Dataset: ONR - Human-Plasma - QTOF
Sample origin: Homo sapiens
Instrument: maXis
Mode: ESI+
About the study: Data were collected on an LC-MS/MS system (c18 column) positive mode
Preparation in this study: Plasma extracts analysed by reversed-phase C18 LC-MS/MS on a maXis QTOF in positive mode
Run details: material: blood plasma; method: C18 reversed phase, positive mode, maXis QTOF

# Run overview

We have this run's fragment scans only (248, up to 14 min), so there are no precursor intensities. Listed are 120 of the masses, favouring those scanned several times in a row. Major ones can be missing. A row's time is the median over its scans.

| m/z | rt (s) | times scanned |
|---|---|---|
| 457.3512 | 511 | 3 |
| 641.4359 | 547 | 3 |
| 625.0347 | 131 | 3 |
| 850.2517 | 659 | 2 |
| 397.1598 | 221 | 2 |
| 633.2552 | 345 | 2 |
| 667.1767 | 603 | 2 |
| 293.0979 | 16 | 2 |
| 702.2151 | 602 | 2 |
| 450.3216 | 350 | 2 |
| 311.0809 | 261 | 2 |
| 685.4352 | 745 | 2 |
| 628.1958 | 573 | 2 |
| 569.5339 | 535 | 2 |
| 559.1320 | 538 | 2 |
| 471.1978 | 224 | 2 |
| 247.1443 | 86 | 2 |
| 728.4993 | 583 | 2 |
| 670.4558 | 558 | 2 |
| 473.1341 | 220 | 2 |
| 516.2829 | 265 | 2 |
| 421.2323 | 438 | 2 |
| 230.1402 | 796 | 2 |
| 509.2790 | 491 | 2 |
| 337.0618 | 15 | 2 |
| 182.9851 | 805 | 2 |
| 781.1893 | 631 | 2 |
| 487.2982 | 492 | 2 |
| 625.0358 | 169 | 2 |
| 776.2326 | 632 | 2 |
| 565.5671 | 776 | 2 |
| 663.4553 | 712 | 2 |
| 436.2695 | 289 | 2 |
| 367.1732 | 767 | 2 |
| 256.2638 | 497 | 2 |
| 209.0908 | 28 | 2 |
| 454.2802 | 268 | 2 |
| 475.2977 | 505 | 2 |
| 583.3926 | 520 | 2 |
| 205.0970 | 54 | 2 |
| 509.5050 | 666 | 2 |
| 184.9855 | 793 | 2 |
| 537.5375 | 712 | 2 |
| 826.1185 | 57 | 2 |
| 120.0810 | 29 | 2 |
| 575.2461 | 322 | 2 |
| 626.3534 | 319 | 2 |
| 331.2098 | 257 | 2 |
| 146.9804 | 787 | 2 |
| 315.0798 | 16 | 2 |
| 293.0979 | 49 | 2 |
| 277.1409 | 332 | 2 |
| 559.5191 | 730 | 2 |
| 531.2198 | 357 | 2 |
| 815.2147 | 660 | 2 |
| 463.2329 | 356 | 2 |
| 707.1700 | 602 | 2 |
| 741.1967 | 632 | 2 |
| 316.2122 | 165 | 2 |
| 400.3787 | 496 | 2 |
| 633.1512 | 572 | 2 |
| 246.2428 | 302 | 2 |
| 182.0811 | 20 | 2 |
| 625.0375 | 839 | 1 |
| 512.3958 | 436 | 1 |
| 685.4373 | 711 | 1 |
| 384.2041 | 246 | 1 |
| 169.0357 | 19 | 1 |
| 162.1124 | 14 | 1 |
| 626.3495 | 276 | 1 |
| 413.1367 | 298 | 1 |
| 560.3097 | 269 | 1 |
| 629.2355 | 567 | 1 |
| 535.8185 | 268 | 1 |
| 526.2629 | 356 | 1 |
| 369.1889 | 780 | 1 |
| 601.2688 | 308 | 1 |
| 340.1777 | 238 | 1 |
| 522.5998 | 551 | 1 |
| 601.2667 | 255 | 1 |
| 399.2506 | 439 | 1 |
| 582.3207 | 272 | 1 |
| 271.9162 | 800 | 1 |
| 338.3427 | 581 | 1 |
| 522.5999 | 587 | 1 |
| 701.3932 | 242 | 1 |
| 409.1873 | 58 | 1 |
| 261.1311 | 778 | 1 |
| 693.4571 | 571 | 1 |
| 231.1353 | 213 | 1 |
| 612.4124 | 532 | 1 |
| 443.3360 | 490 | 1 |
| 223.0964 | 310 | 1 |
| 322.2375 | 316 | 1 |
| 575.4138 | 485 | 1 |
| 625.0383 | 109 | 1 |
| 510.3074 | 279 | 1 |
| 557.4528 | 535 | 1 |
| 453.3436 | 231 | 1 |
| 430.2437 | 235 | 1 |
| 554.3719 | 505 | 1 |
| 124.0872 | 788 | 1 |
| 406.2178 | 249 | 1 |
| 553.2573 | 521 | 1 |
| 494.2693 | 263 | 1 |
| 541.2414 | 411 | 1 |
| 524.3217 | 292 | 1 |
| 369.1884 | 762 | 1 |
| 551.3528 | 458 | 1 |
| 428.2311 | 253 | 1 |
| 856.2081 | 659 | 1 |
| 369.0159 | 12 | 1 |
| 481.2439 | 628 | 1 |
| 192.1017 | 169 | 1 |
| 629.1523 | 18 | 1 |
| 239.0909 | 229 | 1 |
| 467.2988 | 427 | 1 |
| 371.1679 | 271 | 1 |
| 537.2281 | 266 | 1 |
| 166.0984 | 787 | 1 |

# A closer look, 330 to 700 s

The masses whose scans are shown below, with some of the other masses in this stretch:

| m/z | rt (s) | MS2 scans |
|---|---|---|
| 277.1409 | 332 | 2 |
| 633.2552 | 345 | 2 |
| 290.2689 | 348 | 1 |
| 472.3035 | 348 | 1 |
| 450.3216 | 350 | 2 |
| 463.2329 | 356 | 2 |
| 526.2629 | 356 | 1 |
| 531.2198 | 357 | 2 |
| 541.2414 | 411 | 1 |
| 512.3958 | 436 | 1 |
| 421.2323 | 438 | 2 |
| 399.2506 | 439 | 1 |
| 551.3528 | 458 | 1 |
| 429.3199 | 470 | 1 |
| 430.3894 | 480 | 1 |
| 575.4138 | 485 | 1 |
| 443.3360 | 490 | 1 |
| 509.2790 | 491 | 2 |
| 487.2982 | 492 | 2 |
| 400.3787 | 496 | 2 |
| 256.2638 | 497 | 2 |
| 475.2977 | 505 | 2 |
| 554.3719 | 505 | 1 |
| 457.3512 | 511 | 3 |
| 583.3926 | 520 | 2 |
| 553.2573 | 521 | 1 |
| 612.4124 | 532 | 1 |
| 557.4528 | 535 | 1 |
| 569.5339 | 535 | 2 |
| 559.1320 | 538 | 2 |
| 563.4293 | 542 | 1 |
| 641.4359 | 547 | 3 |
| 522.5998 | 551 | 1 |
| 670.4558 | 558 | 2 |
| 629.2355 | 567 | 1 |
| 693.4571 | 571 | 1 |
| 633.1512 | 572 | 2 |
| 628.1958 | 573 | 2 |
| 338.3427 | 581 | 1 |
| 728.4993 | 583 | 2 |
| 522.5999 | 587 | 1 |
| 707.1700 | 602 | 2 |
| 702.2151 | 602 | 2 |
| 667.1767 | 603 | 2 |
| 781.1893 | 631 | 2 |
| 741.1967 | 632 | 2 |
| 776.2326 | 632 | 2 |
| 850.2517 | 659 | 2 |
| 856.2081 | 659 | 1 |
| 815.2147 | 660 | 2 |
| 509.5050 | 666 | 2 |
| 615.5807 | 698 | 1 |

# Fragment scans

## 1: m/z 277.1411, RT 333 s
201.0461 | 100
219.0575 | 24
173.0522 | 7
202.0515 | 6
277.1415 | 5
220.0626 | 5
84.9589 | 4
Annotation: The ion is C14H22NaO4+. Another ion of the same compound would help confirm this. Some main peaks are unassigned, so the spectrum may be mixed.

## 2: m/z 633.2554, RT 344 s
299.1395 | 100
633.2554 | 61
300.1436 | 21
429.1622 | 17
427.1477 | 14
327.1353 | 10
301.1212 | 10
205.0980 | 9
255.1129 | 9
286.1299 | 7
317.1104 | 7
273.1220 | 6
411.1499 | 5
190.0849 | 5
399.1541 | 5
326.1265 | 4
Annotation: Tentative composition C33H37N4O9+. Estimated probability 0.66.
Peaks:
- 633.2554 = C33H37N4O9+ precursor
- 429.1622 = C17H25N4O9+
- 427.1477 = C17H23N4O9+
- 411.1499 = C17H23N4O8+
- 399.1541 = C21H23N2O6+
- 327.1353 = C18H19N2O4+
- 317.1104 = C11H17N4O7+
- 301.1212 = C19H15N3O+•
- 299.1395 = C17H19N2O3+
- 286.1299 = C13H20NO6+
- 255.1129 = C15H15N2O2+
- 205.0980 = C11H13N2O2+

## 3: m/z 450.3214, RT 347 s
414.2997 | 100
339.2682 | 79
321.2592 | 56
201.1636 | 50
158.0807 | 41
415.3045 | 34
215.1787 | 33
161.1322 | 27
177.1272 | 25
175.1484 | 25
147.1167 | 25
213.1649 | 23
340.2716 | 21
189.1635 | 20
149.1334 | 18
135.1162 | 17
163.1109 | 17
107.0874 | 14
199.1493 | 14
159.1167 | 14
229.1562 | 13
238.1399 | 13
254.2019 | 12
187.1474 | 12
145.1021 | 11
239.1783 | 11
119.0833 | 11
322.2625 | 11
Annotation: Level 3: C26H43NO5 | [M+H]+ | Glycoursodeoxycholic acid or isomer | CC(CCC(=O)NCC(=O)O)C1CCC2C3C(O)CC4CC(O)CCC4(C)C3CCC12C The isomer glycodeoxycholic acid (CC(CCC(=O)NCC(=O)O)C1CCC2C3CCC4CC(O)CCC4(C)C3CC(O)C12C) fits about as well.
Peaks:
- 414.2997 = C26H40NO3+ loss of 2 H2O
- 339.2682 = C24H35O+
- 321.2592 = C24H33+
- 215.1787 = C16H23+
- 213.1649 = C16H21+
- 201.1636 = C15H21+
- 189.1635 = C14H21+
- 187.1474 = C14H19+
- 177.1272 = C12H17O+
- 175.1484 = C13H19+
- 161.1322 = C12H17+
- 159.1167 = C12H15+
- 158.0807 = C7H12NO3+
- 149.1334 = C11H17+
- 147.1167 = C11H15+
- 145.1021 = C11H13+
- 135.1162 = C10H15+

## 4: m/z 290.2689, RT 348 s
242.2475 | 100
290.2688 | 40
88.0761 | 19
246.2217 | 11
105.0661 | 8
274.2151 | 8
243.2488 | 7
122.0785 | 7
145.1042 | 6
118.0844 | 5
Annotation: Tentative composition C16H36NO3+. This spectrum alone may not be enough to confirm it. Estimated probability 0.79.
Possible structures for C16H35NO3 [M+H]+ (probability):
- N,N-bis(2-hydroxyethyl)dodecan-1-amine oxide, CCCCCCCCCCCC[N+]([O-])(CCO)CCO 39%
- something else 61%
Peaks:
- 290.2688 = C16H36NO3+ precursor
- 242.2475 = C15H32NO+ loss of CH4O2
- 88.0761 = C4H10NO+

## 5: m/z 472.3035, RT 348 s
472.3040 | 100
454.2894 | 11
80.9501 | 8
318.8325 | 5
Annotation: Comes out with scan 3, and the two masses fit one molecule, C26H43NO5, as [M+H]+ there and [M+Na]+ here. So this ion is probably C26H43NNaO5+.

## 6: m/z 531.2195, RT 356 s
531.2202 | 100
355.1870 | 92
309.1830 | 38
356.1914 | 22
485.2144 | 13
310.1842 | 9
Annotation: Ion C26H36NaO10+, likely [M+Na]+ of C26H36O10; structure open. Estimated probability 0.90.
Peaks:
- 531.2202 = C26H36NaO10+ precursor
- 485.2144 = C25H34NaO8+ loss of CH2O2
- 355.1870 = C20H28NaO4+
- 309.1830 = C19H26NaO2+

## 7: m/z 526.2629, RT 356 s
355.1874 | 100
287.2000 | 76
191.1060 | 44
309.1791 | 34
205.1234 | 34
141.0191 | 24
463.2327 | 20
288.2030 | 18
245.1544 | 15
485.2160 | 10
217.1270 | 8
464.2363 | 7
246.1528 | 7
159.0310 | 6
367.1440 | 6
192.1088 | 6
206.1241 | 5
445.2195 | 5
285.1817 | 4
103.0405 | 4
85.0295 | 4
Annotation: Comes out with scan 6, and the two masses fit one molecule, C26H36O10, as [M+Na]+ there and [M+NH4]+ here. That would make the ion C26H40NO10+.
Peaks:
- 463.2327 = C25H35O8+ loss of CH5NO2
- 287.2000 = C19H27O2+
- 245.1544 = C16H21O2+
- 205.1234 = C13H17O2+
- 191.1060 = C12H15O2+
- 141.0191 = C6H5O4+
- 85.0295 = C4H5O2+

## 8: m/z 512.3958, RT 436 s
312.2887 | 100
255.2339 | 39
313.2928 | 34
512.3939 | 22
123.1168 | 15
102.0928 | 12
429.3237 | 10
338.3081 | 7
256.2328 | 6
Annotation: Tentative composition C29H54NO6+. A better scan would help confirm this.

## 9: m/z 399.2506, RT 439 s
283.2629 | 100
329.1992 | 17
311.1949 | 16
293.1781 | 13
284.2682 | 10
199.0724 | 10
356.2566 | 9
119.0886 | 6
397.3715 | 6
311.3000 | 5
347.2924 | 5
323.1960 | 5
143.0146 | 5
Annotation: The ion is C18H40O7P+. Another ion of the same compound would help confirm this. Some main peaks are unassigned, so the spectrum may be mixed.

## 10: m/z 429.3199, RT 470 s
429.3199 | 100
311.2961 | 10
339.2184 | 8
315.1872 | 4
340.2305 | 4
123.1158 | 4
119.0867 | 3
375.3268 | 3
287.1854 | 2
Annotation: The ion is C24H45O6+. A better scan would help confirm this.

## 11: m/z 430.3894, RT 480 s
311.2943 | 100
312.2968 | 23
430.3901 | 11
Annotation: Tentatively bis(2-hydroxyethyl)-methyl-(2-octadecanoyloxyethyl)azanium, CCCCCCCCCCCCCCCCCC(=O)OCC[N+](C)(CCO)CCO or a related isomer (C25H52NO4, [M]+). Estimated probability 0.62.
Peaks:
- 430.3901 = C25H52NO4+ precursor
- 311.2943 = C20H39O2+

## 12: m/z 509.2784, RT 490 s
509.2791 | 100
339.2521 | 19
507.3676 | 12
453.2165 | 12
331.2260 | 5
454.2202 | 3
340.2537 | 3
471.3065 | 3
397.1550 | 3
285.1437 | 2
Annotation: The ion is C29H43NaO4P+. Another ion of the same compound would help confirm this.

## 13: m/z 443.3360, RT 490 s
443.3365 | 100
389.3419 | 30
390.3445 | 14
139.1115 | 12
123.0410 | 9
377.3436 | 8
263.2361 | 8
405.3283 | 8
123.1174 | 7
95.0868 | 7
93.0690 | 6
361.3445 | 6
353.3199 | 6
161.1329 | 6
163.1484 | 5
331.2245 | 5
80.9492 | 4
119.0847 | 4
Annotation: Low-mass fragments fit 163.1484 C12H19+, 161.1329 C12H17+, 123.1174 C9H15+.

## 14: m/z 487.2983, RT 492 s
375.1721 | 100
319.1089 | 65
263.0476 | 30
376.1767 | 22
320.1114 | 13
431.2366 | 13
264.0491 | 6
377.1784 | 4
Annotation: Tentatively CC(C)(C)c1cc2c(c(C(C)(C)C)c1)OP(=O)(O)Oc1c(cc(C(C)(C)C)cc1C(C)(C)C)C2 (C29H43O4P, [M+H]+). Estimated probability 0.52. Likely class: Organic phosphoric acids and derivatives.
Possible structures for C29H43O4P [M+H]+ (probability):
- CC(C)(C)c1cc2c(c(C(C)(C)C)c1)OP(=O)(O)Oc1c(cc(C(C)(C)C)cc1C(C)(C)C)C2 52%
- CC(C)(C)c1ccc2c(C(C)(C)C)c1Cc1c(C(C)(C)C)ccc(c1C(C)(C)C)OP(=O)(O)O2 4%
- COP1(=O)Oc2c(cc(C(C)(C)C)cc2C(C)(C)C)-c2cc(C(C)(C)C)cc(C(C)(C)C)c2O1 4%
- CC(C)(C)c1cc2c(c(C(C)(C)C)c1)Cc1c(cc(C(C)(C)C)cc1C(C)(C)C)OP(=O)(O)O2 4%
- something else 36%
Peaks:
- 431.2366 = C25H36O4P+ loss of C4H8
- 375.1721 = C21H28O4P+
- 319.1089 = C17H20O4P+
- 263.0476 = C13H12O4P+

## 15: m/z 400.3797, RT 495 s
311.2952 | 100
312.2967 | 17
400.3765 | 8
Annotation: Tentatively 2-hydroxyethyl-dimethyl-(2-octadecanoyloxyethyl)azanium, CCCCCCCCCCCCCCCCCC(=O)OCC[N+](C)(C)CCO or a related isomer (C24H50NO3, [M]+). Estimated probability 0.58.
Peaks:
- 400.3765 = C24H50NO3+ precursor
- 311.2952 = C20H39O2+ loss of C4H11NO

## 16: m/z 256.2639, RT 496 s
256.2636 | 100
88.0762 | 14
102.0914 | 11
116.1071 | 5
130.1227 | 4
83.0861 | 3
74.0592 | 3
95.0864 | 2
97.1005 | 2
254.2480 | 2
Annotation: [M+H]+ of C16H33NO; probably Palmitamide, CCCCCCCCCCCCCCCC(N)=O or a near isomer. Estimated probability 0.77. Likely class: Fatty Acyls.
Peaks:
- 256.2636 = C16H34NO+ precursor
- 130.1227 = C7H16NO+
- 116.1071 = C6H14NO+
- 102.0914 = C5H12NO+
- 97.1005 = C7H13+
- 95.0864 = C7H11+
- 88.0762 = C4H10NO+
- 83.0861 = C6H11+
- 74.0592 = C3H8NO+

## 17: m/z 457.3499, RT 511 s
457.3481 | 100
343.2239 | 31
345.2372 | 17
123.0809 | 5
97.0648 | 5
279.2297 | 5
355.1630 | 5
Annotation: Low-mass fragments fit 123.0809 C8H11O+, 97.0648 C6H9O+.

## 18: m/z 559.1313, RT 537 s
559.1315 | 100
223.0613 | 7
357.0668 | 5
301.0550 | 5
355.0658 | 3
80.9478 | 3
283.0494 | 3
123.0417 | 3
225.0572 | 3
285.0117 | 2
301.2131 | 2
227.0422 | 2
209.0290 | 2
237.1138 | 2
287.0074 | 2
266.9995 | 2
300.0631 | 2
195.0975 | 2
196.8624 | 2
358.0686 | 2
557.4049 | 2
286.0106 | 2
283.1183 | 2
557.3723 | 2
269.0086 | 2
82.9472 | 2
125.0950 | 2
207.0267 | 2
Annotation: Likely siloxane background ion. A better scan would help confirm this. Estimated probability 0.93.

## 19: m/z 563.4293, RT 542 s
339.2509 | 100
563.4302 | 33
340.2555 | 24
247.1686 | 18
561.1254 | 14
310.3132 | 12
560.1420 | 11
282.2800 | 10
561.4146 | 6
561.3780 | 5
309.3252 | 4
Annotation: Tentative composition C32H60NaO6+. A better scan would help confirm this. Estimated probability 0.70.
Peaks:
- 563.4302 = C32H60NaO6+ precursor
- 339.2509 = C18H36NaO4+
- 247.1686 = C16H23O2+

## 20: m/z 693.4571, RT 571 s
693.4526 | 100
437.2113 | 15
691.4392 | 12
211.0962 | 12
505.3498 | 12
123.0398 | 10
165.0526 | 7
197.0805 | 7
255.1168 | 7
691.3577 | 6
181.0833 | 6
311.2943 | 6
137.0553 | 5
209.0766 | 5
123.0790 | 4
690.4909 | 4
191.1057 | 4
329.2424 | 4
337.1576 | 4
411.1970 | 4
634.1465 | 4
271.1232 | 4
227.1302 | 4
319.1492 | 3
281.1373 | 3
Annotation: Tentative composition C37H66NaO10+. A better scan would help confirm this.

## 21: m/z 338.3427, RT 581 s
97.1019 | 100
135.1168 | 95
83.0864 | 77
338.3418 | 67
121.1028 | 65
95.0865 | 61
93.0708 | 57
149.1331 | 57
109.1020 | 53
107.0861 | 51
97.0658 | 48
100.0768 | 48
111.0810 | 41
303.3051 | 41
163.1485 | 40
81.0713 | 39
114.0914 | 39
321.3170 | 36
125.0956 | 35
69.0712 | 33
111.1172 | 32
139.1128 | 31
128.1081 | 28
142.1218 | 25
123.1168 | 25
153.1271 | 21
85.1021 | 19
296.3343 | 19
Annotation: Ion C22H44NO+, likely [M+H]+ of C22H43NO; structure open. Estimated probability 0.96.
Peaks:
- 338.3418 = C22H44NO+ precursor
- 303.3051 = C22H39+ loss of H2O + NH3
- 163.1485 = C12H19+
- 153.1271 = C10H17O+
- 149.1331 = C11H17+
- 142.1218 = C8H16NO+
- 139.1128 = C9H15O+
- 135.1168 = C10H15+
- 128.1081 = C7H14NO+
- 125.0956 = C8H13O+
- 123.1168 = C9H15+
- 114.0914 = C6H12NO+
- 111.1172 = C8H15+
- 111.0810 = C7H11O+
- 109.1020 = C8H13+
- 107.0861 = C8H11+
- 97.1019 = C7H13+
- 97.0658 = C6H9O+
- 95.0865 = C7H11+
- 93.0708 = C7H9+
- 85.1021 = C6H13+
- 83.0864 = C6H11+

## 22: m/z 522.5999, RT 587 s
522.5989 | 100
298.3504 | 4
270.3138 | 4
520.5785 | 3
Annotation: Tentative composition C36H76N+. A better scan would help confirm this.

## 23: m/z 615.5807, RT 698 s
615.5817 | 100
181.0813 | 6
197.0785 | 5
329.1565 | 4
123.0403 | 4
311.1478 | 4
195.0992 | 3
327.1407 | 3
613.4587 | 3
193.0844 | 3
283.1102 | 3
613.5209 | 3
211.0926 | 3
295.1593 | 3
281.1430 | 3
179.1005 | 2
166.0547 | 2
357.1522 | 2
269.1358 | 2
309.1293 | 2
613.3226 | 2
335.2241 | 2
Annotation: The ion is C38H76N2NaO2+. Another ion of the same compound would help confirm this.

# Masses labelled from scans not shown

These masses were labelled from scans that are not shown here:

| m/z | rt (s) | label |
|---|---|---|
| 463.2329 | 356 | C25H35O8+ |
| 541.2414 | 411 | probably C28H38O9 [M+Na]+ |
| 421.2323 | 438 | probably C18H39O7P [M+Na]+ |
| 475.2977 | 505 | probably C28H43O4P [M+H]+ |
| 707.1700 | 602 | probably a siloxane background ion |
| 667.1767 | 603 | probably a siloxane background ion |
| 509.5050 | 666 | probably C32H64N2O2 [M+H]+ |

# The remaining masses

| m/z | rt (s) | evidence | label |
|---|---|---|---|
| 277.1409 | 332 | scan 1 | probably C14H22NaO4+ (the spectrum may be mixed) |
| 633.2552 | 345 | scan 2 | tentatively C33H37N4O9+ |
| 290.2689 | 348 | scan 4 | tentatively C16H36NO3+ |
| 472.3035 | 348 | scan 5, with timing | probably [M+Na]+ of the molecule that gives 450.3216 (tentatively Glycoursodeoxycholic acid or an isomer) |
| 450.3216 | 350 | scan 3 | tentatively Glycoursodeoxycholic acid or an isomer, C26H43NO5 [M+H]+ |
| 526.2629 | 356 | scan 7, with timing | probably [M+NH4]+ of the molecule that gives 531.2198 (C26H36O10) |
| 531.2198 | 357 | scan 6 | probably C26H36O10 [M+Na]+ |
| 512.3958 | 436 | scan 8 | tentatively C29H54NO6+ |
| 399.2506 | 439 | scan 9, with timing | probably [M+H]+ of the molecule that gives 421.2323 (C18H39O7P) |
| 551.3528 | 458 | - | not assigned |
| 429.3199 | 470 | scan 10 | probably C24H45O6+ |
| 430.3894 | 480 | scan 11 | tentatively bis(2-hydroxyethyl)-methyl-(2-octadecanoyloxyethyl)azanium or an isomer, C25H52NO4 [M]+, usually a lab contaminant |
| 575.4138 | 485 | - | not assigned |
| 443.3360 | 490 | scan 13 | not assigned |
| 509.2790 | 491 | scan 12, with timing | probably [M+Na]+ of the molecule that gives 487.2982 (C29H43O4P), usually a lab contaminant |
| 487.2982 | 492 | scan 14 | tentatively CC(C)(C)c1cc2c(c(C(C)(C)C)c1)OP(=O)(O)Oc1c(cc(C(C)(C)C)cc1C(C)(C)C)C2, C29H43O4P [M+H]+, usually a lab contaminant |
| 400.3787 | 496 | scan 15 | tentatively 2-hydroxyethyl-dimethyl-(2-octadecanoyloxyethyl)azanium or an isomer, C24H50NO3 [M]+, usually a lab contaminant |
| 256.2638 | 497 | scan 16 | likely Palmitamide or an isomer, C16H33NO [M+H]+, usually a lab contaminant |
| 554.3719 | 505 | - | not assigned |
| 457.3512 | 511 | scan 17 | not assigned |
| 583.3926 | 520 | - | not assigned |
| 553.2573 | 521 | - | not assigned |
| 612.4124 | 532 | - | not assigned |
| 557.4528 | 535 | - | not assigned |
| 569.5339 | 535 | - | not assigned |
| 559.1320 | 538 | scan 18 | probably a siloxane background ion |
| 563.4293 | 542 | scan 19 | tentatively C32H60NaO6+ |
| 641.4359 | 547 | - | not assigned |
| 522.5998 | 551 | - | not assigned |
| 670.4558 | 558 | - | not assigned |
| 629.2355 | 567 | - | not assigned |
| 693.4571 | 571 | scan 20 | tentatively C37H66NaO10+ |
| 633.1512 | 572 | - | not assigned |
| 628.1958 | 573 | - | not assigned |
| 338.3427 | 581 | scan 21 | probably C22H43NO [M+H]+ |
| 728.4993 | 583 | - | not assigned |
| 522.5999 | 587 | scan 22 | tentatively C36H76N+ |
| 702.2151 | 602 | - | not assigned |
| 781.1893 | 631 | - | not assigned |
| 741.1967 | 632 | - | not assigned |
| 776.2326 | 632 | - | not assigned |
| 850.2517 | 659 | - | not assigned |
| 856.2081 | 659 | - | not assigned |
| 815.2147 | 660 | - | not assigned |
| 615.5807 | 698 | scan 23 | probably C38H76N2NaO2+ |

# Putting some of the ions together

- At 350 s, 2 masses probably come from one molecule, tentatively Glycoursodeoxycholic acid or an isomer (C26H43NO5): 450.3216 [M+H]+ and 472.3035 [M+Na]+.
- At 357 s, 2 masses probably come from one molecule, C26H36O10: 531.2198 [M+Na]+ and 526.2629 [M+NH4]+.
- At 438 s, 2 masses probably come from one molecule, C18H39O7P: 421.2323 [M+Na]+ and 399.2506 [M+H]+.
- At 492 s, 2 masses probably come from one molecule, tentatively CC(C)(C)c1cc2c(c(C(C)(C)C)c1)OP(=O)(O)Oc1c(cc(C(C)(C)C)cc1C(C)(C)C)C2 (C29H43O4P), usually a lab contaminant: 487.2982 [M+H]+ and 509.2790 [M+Na]+.